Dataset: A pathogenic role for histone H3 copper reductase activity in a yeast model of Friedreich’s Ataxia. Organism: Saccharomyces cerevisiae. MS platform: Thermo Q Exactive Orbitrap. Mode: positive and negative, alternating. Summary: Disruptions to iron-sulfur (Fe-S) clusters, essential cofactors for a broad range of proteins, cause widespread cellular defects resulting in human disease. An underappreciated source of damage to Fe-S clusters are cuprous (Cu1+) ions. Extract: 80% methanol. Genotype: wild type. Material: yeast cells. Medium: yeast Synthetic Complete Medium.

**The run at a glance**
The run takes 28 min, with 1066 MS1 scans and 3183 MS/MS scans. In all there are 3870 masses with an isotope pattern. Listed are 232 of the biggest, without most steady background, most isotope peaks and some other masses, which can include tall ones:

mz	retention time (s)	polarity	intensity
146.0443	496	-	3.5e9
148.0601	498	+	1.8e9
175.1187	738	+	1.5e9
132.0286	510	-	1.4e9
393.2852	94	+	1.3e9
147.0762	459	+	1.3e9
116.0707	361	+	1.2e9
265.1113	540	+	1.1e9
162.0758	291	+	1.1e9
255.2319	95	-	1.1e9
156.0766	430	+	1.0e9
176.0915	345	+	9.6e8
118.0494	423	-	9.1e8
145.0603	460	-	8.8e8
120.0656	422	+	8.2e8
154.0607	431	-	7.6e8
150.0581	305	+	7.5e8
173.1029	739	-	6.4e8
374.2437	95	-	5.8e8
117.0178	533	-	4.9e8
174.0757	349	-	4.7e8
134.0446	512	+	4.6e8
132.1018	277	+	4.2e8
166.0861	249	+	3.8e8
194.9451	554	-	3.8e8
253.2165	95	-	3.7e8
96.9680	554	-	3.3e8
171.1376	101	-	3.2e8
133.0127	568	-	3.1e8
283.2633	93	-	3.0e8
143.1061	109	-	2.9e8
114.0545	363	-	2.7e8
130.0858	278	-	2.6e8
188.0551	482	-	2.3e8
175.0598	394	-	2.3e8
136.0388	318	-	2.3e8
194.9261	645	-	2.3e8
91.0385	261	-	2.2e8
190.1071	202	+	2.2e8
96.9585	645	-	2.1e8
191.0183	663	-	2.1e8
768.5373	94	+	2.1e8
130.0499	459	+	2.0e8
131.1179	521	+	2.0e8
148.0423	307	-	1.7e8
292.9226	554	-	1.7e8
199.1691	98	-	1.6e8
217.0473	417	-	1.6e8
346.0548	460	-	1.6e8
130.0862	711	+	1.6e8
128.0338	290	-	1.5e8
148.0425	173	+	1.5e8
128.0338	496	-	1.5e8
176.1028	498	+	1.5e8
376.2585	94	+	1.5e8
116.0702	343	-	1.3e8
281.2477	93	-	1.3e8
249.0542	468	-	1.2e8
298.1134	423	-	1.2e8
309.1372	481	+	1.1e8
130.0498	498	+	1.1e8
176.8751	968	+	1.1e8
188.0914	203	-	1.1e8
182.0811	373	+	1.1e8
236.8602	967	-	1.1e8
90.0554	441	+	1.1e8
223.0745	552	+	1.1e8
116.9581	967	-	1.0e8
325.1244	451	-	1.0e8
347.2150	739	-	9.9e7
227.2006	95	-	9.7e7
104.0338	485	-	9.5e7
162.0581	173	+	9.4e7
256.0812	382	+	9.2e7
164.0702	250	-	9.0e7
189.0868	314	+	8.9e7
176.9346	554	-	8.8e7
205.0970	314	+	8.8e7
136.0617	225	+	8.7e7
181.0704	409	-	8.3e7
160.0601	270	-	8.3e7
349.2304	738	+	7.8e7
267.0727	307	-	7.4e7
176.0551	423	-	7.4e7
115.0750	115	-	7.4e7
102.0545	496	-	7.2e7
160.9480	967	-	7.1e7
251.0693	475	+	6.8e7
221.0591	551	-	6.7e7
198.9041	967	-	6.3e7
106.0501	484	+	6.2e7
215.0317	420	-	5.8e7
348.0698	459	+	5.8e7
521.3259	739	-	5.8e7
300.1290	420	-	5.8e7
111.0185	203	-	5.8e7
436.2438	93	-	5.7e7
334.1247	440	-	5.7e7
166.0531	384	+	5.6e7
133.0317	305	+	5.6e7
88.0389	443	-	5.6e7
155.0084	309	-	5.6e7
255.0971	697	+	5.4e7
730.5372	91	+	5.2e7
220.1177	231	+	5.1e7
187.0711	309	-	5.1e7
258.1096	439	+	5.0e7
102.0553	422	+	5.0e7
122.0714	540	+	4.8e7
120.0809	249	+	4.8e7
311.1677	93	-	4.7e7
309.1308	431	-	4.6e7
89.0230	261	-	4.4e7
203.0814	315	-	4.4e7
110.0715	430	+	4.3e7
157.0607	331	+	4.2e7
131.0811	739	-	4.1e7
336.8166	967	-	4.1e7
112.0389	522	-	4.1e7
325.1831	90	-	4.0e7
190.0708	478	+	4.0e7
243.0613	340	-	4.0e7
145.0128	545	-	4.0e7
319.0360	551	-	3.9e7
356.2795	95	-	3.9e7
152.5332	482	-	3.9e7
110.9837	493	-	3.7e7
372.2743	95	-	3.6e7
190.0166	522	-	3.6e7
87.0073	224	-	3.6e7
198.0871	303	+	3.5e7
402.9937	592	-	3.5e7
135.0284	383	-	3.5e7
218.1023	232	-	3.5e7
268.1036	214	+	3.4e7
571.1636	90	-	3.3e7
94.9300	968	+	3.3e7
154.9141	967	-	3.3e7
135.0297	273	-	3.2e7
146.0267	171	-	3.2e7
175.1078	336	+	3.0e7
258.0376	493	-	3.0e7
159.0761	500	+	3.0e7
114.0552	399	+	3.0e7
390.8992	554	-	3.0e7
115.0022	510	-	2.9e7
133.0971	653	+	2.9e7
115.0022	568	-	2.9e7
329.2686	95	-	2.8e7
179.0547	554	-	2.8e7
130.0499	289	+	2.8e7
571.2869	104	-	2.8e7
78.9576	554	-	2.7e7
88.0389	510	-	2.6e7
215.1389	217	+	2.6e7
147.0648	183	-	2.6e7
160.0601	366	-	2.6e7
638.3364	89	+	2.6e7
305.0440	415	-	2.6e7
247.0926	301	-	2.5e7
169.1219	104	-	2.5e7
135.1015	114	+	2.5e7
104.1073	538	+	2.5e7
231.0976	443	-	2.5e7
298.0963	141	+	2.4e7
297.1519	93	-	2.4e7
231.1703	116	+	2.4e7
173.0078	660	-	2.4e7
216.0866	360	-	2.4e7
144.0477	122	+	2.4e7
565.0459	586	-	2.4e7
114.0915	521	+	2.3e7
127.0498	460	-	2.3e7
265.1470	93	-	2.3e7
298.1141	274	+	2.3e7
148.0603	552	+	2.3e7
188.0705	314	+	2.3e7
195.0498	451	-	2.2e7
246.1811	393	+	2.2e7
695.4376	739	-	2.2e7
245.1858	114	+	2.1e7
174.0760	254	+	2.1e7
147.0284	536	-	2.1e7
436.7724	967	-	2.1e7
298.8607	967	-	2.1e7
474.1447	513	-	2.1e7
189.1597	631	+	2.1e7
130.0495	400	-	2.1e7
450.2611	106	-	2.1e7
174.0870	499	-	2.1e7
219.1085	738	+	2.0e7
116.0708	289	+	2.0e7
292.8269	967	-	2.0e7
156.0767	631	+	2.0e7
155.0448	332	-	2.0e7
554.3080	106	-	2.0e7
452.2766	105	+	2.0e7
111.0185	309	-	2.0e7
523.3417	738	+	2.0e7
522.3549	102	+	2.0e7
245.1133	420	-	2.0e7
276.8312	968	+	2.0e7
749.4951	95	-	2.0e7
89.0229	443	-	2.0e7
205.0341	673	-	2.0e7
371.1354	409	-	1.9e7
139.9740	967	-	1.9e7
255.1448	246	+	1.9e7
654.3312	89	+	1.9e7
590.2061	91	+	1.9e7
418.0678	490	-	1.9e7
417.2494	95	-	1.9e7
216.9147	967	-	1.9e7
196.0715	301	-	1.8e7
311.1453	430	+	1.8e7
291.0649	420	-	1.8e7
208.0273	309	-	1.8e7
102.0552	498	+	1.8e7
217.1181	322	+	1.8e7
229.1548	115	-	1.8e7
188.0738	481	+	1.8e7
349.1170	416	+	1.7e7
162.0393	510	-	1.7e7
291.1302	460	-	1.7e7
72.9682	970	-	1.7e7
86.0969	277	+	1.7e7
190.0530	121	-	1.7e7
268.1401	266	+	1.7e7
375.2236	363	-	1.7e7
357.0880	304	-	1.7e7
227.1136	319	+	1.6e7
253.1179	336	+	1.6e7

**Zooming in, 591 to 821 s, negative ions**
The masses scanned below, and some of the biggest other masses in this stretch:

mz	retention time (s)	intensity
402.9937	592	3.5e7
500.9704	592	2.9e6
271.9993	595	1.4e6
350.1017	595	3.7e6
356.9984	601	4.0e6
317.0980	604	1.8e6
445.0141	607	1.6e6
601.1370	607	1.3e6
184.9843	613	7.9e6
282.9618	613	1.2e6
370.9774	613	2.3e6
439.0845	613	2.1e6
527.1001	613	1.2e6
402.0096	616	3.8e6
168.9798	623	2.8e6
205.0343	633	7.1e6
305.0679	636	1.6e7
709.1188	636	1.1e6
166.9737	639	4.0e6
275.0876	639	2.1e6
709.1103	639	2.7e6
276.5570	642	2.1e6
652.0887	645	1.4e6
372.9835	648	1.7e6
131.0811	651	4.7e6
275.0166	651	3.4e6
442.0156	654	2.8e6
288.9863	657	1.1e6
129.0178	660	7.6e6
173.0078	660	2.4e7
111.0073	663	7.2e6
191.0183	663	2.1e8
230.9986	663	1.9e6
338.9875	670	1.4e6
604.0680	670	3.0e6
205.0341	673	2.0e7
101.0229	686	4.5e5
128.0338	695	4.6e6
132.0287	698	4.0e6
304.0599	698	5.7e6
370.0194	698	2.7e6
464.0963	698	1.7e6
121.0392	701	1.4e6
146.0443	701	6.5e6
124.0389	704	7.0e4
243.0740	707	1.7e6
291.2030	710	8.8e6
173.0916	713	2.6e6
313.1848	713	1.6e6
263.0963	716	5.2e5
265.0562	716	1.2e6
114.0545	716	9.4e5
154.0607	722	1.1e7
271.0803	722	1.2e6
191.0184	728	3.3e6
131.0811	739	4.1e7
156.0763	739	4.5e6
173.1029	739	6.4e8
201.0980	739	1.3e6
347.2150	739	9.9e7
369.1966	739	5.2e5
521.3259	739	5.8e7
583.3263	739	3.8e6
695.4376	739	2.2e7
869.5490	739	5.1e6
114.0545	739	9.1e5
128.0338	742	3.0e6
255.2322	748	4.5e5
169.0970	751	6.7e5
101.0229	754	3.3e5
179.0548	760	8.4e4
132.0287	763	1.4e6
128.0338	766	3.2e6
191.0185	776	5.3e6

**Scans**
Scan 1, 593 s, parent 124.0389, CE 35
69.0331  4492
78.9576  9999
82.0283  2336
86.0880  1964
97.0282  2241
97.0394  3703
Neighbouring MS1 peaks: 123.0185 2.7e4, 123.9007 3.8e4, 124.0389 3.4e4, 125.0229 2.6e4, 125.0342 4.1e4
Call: No formula scored well. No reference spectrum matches. The spectrum may be mixed.

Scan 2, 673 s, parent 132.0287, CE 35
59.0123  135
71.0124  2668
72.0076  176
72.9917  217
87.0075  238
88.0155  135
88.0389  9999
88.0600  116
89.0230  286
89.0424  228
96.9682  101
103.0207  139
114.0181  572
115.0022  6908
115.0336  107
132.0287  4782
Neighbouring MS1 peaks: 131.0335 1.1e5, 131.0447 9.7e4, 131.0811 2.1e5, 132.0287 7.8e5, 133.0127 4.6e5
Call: Mass differences fit NH3 to 115.0022, CO2 to 88.0389. No formula scored well. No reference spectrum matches.

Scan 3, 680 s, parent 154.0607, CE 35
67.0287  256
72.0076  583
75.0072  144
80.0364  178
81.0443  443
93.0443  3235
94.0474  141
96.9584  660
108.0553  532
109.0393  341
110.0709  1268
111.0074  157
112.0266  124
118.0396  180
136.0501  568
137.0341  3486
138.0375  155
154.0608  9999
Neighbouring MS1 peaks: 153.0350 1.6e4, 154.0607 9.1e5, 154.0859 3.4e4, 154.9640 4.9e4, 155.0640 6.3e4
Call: Ion formula probably C6H8N3O2-. A better scan would help confirm this.

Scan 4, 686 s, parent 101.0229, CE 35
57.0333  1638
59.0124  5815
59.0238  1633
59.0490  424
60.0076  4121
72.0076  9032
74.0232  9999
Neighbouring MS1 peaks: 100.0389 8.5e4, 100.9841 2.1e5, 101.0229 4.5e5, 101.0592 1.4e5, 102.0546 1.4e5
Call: Mass differences fit C2H2O to 59.0124, CO2 to 57.0333. By mass alone: 57.0333 C3H5O-. No formula scored well. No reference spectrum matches.

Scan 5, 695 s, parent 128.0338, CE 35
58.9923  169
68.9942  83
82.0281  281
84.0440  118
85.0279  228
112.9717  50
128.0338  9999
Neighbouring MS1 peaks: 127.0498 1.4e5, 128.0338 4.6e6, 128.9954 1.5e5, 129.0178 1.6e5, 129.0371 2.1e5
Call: Mass differences fit HNCO to 85.0279, CO2 to 84.0440, CH2O2 to 82.0281. No formula scored well. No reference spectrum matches.

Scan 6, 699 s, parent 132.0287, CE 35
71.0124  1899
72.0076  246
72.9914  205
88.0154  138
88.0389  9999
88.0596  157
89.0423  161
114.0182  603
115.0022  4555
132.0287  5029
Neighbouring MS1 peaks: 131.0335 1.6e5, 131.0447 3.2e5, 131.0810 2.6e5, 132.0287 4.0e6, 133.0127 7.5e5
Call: Mass differences fit NH3 to 115.0022, CO2 to 88.0389. No formula scored well. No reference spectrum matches.

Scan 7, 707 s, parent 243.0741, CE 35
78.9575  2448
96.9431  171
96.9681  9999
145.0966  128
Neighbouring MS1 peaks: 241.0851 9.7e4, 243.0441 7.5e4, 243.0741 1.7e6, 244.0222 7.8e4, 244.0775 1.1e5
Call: Ion formula probably C6H16N2O6P-. Much of the strong signal is not assigned to this ion.

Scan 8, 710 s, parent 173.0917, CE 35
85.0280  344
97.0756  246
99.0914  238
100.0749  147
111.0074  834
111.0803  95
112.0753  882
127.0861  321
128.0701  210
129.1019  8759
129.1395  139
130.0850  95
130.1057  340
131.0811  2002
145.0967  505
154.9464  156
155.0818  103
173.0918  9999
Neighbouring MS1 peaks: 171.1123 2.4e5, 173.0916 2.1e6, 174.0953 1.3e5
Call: Ion formula probably C7H13N2O3-. The call may need more than this one scan.

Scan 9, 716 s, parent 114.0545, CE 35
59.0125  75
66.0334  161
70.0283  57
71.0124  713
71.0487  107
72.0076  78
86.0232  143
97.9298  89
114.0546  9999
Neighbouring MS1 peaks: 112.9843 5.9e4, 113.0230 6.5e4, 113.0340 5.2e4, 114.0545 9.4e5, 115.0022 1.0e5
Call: Mass differences fit C2H4 to 86.0232, C3H6 to 72.0076, HNCO to 71.0487. No formula scored well. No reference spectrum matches.

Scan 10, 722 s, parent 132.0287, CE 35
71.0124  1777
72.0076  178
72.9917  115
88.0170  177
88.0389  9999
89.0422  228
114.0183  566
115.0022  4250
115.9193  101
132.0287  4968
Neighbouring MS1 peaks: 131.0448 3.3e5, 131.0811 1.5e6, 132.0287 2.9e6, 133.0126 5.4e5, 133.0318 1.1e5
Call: Mass differences fit NH3 to 115.0022, CO2 to 88.0389. By mass alone: 114.0183 C4H4NO3-. No formula scored well. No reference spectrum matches.

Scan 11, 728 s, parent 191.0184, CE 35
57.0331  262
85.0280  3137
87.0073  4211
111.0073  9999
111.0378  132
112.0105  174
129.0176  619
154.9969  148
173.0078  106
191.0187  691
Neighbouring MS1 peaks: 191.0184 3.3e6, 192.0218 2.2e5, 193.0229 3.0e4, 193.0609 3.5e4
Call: Ion formula probably C6H7O7-. The call may need more than this one scan.

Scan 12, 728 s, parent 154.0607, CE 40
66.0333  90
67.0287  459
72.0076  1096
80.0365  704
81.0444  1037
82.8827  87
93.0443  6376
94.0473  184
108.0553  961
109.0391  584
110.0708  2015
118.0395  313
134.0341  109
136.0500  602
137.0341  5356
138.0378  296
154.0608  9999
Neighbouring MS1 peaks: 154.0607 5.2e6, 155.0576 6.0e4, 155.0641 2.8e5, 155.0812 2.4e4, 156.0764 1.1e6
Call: Ion formula probably C6H8N3O2-. The call may need more than this one scan.

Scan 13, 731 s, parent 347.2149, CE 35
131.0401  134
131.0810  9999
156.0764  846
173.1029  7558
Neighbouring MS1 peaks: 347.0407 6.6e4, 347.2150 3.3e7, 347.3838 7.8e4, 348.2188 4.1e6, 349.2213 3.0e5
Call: Composition C12H27N8O4-; not identified further. Likely class: Carboxylic acids and derivatives.

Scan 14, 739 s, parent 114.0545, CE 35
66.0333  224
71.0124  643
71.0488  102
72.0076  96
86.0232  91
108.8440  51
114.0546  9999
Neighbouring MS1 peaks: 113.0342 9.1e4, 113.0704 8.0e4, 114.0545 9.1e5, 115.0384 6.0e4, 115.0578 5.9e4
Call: Mass differences fit C2H4 to 86.0232, C3H6 to 72.0076, HNCO to 71.0488. No formula scored well. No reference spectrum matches.

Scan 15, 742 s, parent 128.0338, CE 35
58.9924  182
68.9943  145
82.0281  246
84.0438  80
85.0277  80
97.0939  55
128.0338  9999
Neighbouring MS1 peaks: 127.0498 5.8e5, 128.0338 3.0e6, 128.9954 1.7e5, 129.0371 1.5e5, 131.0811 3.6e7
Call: Mass differences fit HNCO to 85.0277, CO2 to 84.0438, CH2O2 to 82.0281. No formula scored well. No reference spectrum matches.

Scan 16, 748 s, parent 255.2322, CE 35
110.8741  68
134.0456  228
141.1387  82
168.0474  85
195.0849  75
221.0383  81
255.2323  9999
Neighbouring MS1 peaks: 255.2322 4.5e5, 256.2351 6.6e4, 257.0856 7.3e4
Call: Ion formula probably C16H31O2-.

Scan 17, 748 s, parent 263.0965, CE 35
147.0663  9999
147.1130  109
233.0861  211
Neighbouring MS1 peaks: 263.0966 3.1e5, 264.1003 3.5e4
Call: Likely formula C12H16N4OS ([M-H]-, ion C12H15N4OS-).
Fragment ions: 147.0663 C7H7N4- (loss of C5H8OS)

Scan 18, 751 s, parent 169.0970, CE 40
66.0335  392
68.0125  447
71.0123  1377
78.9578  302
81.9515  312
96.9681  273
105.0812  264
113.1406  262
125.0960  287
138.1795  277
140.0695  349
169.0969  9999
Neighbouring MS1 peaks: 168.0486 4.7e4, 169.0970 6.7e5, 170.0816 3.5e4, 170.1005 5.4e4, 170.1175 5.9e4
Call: Ion formula probably C8H13N2O2-. The call may need more than this one scan.

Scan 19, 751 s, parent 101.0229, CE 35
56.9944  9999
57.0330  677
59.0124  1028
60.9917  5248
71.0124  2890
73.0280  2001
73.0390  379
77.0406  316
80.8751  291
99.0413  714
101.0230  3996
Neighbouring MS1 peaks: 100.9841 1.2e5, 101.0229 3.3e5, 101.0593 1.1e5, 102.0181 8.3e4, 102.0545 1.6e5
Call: Mass differences fit CO to 73.0280, CH2O to 71.0124, C2H2O to 59.0124. No formula scored well. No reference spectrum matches.

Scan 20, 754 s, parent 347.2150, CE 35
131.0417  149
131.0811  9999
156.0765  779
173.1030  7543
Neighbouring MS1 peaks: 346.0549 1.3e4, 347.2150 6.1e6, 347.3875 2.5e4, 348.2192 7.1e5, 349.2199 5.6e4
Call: Composition C12H27N8O4-; not identified further. Likely class: Carboxylic acids and derivatives.

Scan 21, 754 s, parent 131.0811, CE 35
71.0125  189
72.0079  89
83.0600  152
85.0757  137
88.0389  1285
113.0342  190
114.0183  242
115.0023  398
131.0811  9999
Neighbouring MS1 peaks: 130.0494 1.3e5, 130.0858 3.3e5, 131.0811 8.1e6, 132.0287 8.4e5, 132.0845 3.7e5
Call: This mass peaks at the same time as that of scan 13, whose fragments include this mass, so it may be a piece broken off in the ion source. From this scan alone: Mass differences fit CH2O2 to 85.0757. By mass alone: 72.0079 C2H2NO2-. No formula scored well. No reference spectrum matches.

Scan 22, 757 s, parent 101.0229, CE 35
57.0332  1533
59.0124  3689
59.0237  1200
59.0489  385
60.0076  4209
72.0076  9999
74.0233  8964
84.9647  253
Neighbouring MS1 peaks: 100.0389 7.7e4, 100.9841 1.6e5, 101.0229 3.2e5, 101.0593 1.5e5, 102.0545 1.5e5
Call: Mass differences fit C2H2O to 59.0124. No formula scored well. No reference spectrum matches. The spectrum may be mixed.

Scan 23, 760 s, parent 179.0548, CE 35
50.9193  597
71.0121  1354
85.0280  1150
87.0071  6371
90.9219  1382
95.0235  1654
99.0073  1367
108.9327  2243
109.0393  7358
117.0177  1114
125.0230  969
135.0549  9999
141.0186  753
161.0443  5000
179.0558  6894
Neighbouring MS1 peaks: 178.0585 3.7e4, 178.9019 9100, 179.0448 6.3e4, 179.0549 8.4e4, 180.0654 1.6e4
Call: Composition C6H11O6-; not identified further. Much of the strong signal is not assigned to this ion.

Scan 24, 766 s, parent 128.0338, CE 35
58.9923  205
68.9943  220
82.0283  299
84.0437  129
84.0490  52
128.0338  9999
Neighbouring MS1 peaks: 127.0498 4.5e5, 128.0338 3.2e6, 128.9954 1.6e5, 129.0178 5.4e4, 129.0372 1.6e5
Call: Mass differences fit CO2 to 84.0437, CH2O2 to 82.0283. No formula scored well. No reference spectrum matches.

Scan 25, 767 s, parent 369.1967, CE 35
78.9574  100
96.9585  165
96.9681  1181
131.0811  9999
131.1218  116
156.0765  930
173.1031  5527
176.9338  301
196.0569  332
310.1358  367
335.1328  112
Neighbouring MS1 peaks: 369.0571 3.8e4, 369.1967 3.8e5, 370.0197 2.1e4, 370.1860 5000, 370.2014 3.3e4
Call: This mass peaks at the same time as that of scan 13, and together they fit one molecule, C12H28N8O4, as [M-H]- there and [M+Na-2H]- here. From this scan alone: [2M+Na-2H]- of Arginine (C6H14N4O2); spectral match. N=C(N)NCCCC(N)C(=O)O Stereochemistry is not determined. Belongs to Carboxylic acids and derivatives.

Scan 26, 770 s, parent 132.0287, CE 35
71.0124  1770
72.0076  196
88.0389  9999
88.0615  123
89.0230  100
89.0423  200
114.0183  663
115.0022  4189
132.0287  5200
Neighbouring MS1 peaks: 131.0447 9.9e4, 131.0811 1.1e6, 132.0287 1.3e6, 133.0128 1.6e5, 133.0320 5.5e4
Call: Mass differences fit NH3 to 115.0022, CO2 to 88.0389. By mass alone: 114.0183 C4H4NO3-. No formula scored well. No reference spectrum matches.

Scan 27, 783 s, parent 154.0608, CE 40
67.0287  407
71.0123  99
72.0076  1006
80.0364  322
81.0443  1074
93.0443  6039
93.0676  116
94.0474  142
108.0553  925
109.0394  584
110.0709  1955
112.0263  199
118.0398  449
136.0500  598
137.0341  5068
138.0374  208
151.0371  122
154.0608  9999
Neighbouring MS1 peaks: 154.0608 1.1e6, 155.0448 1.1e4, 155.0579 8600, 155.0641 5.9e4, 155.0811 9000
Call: Composition C6H8N3O2-; not identified further. A better scan would help confirm this.

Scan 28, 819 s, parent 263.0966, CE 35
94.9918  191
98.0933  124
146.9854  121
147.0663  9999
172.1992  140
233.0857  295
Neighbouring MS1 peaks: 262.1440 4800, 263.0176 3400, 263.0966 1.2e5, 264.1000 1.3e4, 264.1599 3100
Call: Formula candidates: C12H15N4OS-, score 0.49; C11H19O5S-, score 0.29. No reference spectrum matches.

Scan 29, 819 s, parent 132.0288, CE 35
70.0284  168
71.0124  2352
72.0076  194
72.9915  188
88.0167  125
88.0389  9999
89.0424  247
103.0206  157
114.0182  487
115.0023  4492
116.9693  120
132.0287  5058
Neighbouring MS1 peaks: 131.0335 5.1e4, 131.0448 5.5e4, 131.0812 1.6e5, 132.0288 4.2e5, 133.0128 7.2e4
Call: Mass differences fit NH3 to 115.0023, CO2 to 88.0389. By mass alone: 115.0023 C4H3O4-. No formula scored well. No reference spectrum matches.

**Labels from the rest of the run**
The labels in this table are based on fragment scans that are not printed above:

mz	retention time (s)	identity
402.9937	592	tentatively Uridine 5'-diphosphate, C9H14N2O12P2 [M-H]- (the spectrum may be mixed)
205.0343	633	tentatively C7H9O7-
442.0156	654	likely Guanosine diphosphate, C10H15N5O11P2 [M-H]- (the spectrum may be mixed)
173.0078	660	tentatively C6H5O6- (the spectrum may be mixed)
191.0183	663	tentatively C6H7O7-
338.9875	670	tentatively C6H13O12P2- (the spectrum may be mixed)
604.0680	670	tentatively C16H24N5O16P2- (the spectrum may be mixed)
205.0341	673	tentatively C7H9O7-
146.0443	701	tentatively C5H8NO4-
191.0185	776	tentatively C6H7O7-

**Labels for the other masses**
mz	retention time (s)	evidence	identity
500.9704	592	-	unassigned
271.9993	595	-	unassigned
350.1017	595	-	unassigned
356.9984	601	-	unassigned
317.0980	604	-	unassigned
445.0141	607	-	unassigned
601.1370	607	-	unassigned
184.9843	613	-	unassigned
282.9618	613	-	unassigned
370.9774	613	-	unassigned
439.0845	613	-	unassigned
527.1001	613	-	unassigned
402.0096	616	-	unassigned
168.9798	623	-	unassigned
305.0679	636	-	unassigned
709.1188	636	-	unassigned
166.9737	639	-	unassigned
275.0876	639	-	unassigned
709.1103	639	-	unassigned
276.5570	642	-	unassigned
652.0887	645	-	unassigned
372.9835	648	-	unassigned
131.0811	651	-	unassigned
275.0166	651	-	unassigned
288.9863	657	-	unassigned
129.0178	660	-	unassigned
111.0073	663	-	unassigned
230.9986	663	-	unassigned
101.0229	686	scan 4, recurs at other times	unassigned (perhaps background, or a peak's tail)
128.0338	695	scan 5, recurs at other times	unassigned (perhaps background, or a peak's tail)
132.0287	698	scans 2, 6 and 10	unassigned
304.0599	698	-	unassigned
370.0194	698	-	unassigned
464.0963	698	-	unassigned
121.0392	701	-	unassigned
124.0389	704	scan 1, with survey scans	probably an isotope peak of 121.0392
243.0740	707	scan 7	tentatively C6H16N2O6P- (the spectrum may be mixed)
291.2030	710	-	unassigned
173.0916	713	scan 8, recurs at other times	tentatively C7H13N2O3- (perhaps background, or a peak's tail)
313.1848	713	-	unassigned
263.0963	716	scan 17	probably C12H16N4OS [M-H]-
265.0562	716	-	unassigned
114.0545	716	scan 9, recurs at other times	unassigned (perhaps background, or a peak's tail)
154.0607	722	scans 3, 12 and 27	tentatively C6H8N3O2-
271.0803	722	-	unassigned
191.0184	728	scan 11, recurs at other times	tentatively C6H7O7- (perhaps background, or a peak's tail)
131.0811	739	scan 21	unassigned
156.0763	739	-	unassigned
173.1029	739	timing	probably [M-H]- of the molecule that gives 369.1966 (putatively Arginine)
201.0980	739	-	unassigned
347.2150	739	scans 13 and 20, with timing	probably [2M-H]- of the molecule that gives 369.1966 (putatively Arginine)
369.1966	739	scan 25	putatively Arginine, C6H14N4O2 [2M+Na-2H]-
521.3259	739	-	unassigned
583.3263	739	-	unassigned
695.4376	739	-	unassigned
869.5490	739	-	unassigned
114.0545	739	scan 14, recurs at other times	unassigned (perhaps background, or a peak's tail)
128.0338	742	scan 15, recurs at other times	unassigned (perhaps background, or a peak's tail)
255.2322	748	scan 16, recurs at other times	tentatively C16H31O2- (perhaps background, or a peak's tail)
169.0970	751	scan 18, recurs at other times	tentatively C8H13N2O2- (perhaps background, or a peak's tail)
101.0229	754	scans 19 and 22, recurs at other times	unassigned (perhaps background, or a peak's tail)
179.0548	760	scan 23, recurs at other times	probably C6H11O6- (the spectrum may be mixed) (perhaps background, or a peak's tail)
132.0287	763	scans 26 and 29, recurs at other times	unassigned (perhaps background, or a peak's tail)
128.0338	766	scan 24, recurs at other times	unassigned (perhaps background, or a peak's tail)

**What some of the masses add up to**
- At 739 s, 3 masses probably come from one molecule, putatively Arginine (C6H14N4O2): 369.1966 [2M+Na-2H]-, 173.1029 [M-H]- and 347.2150 [2M-H]-.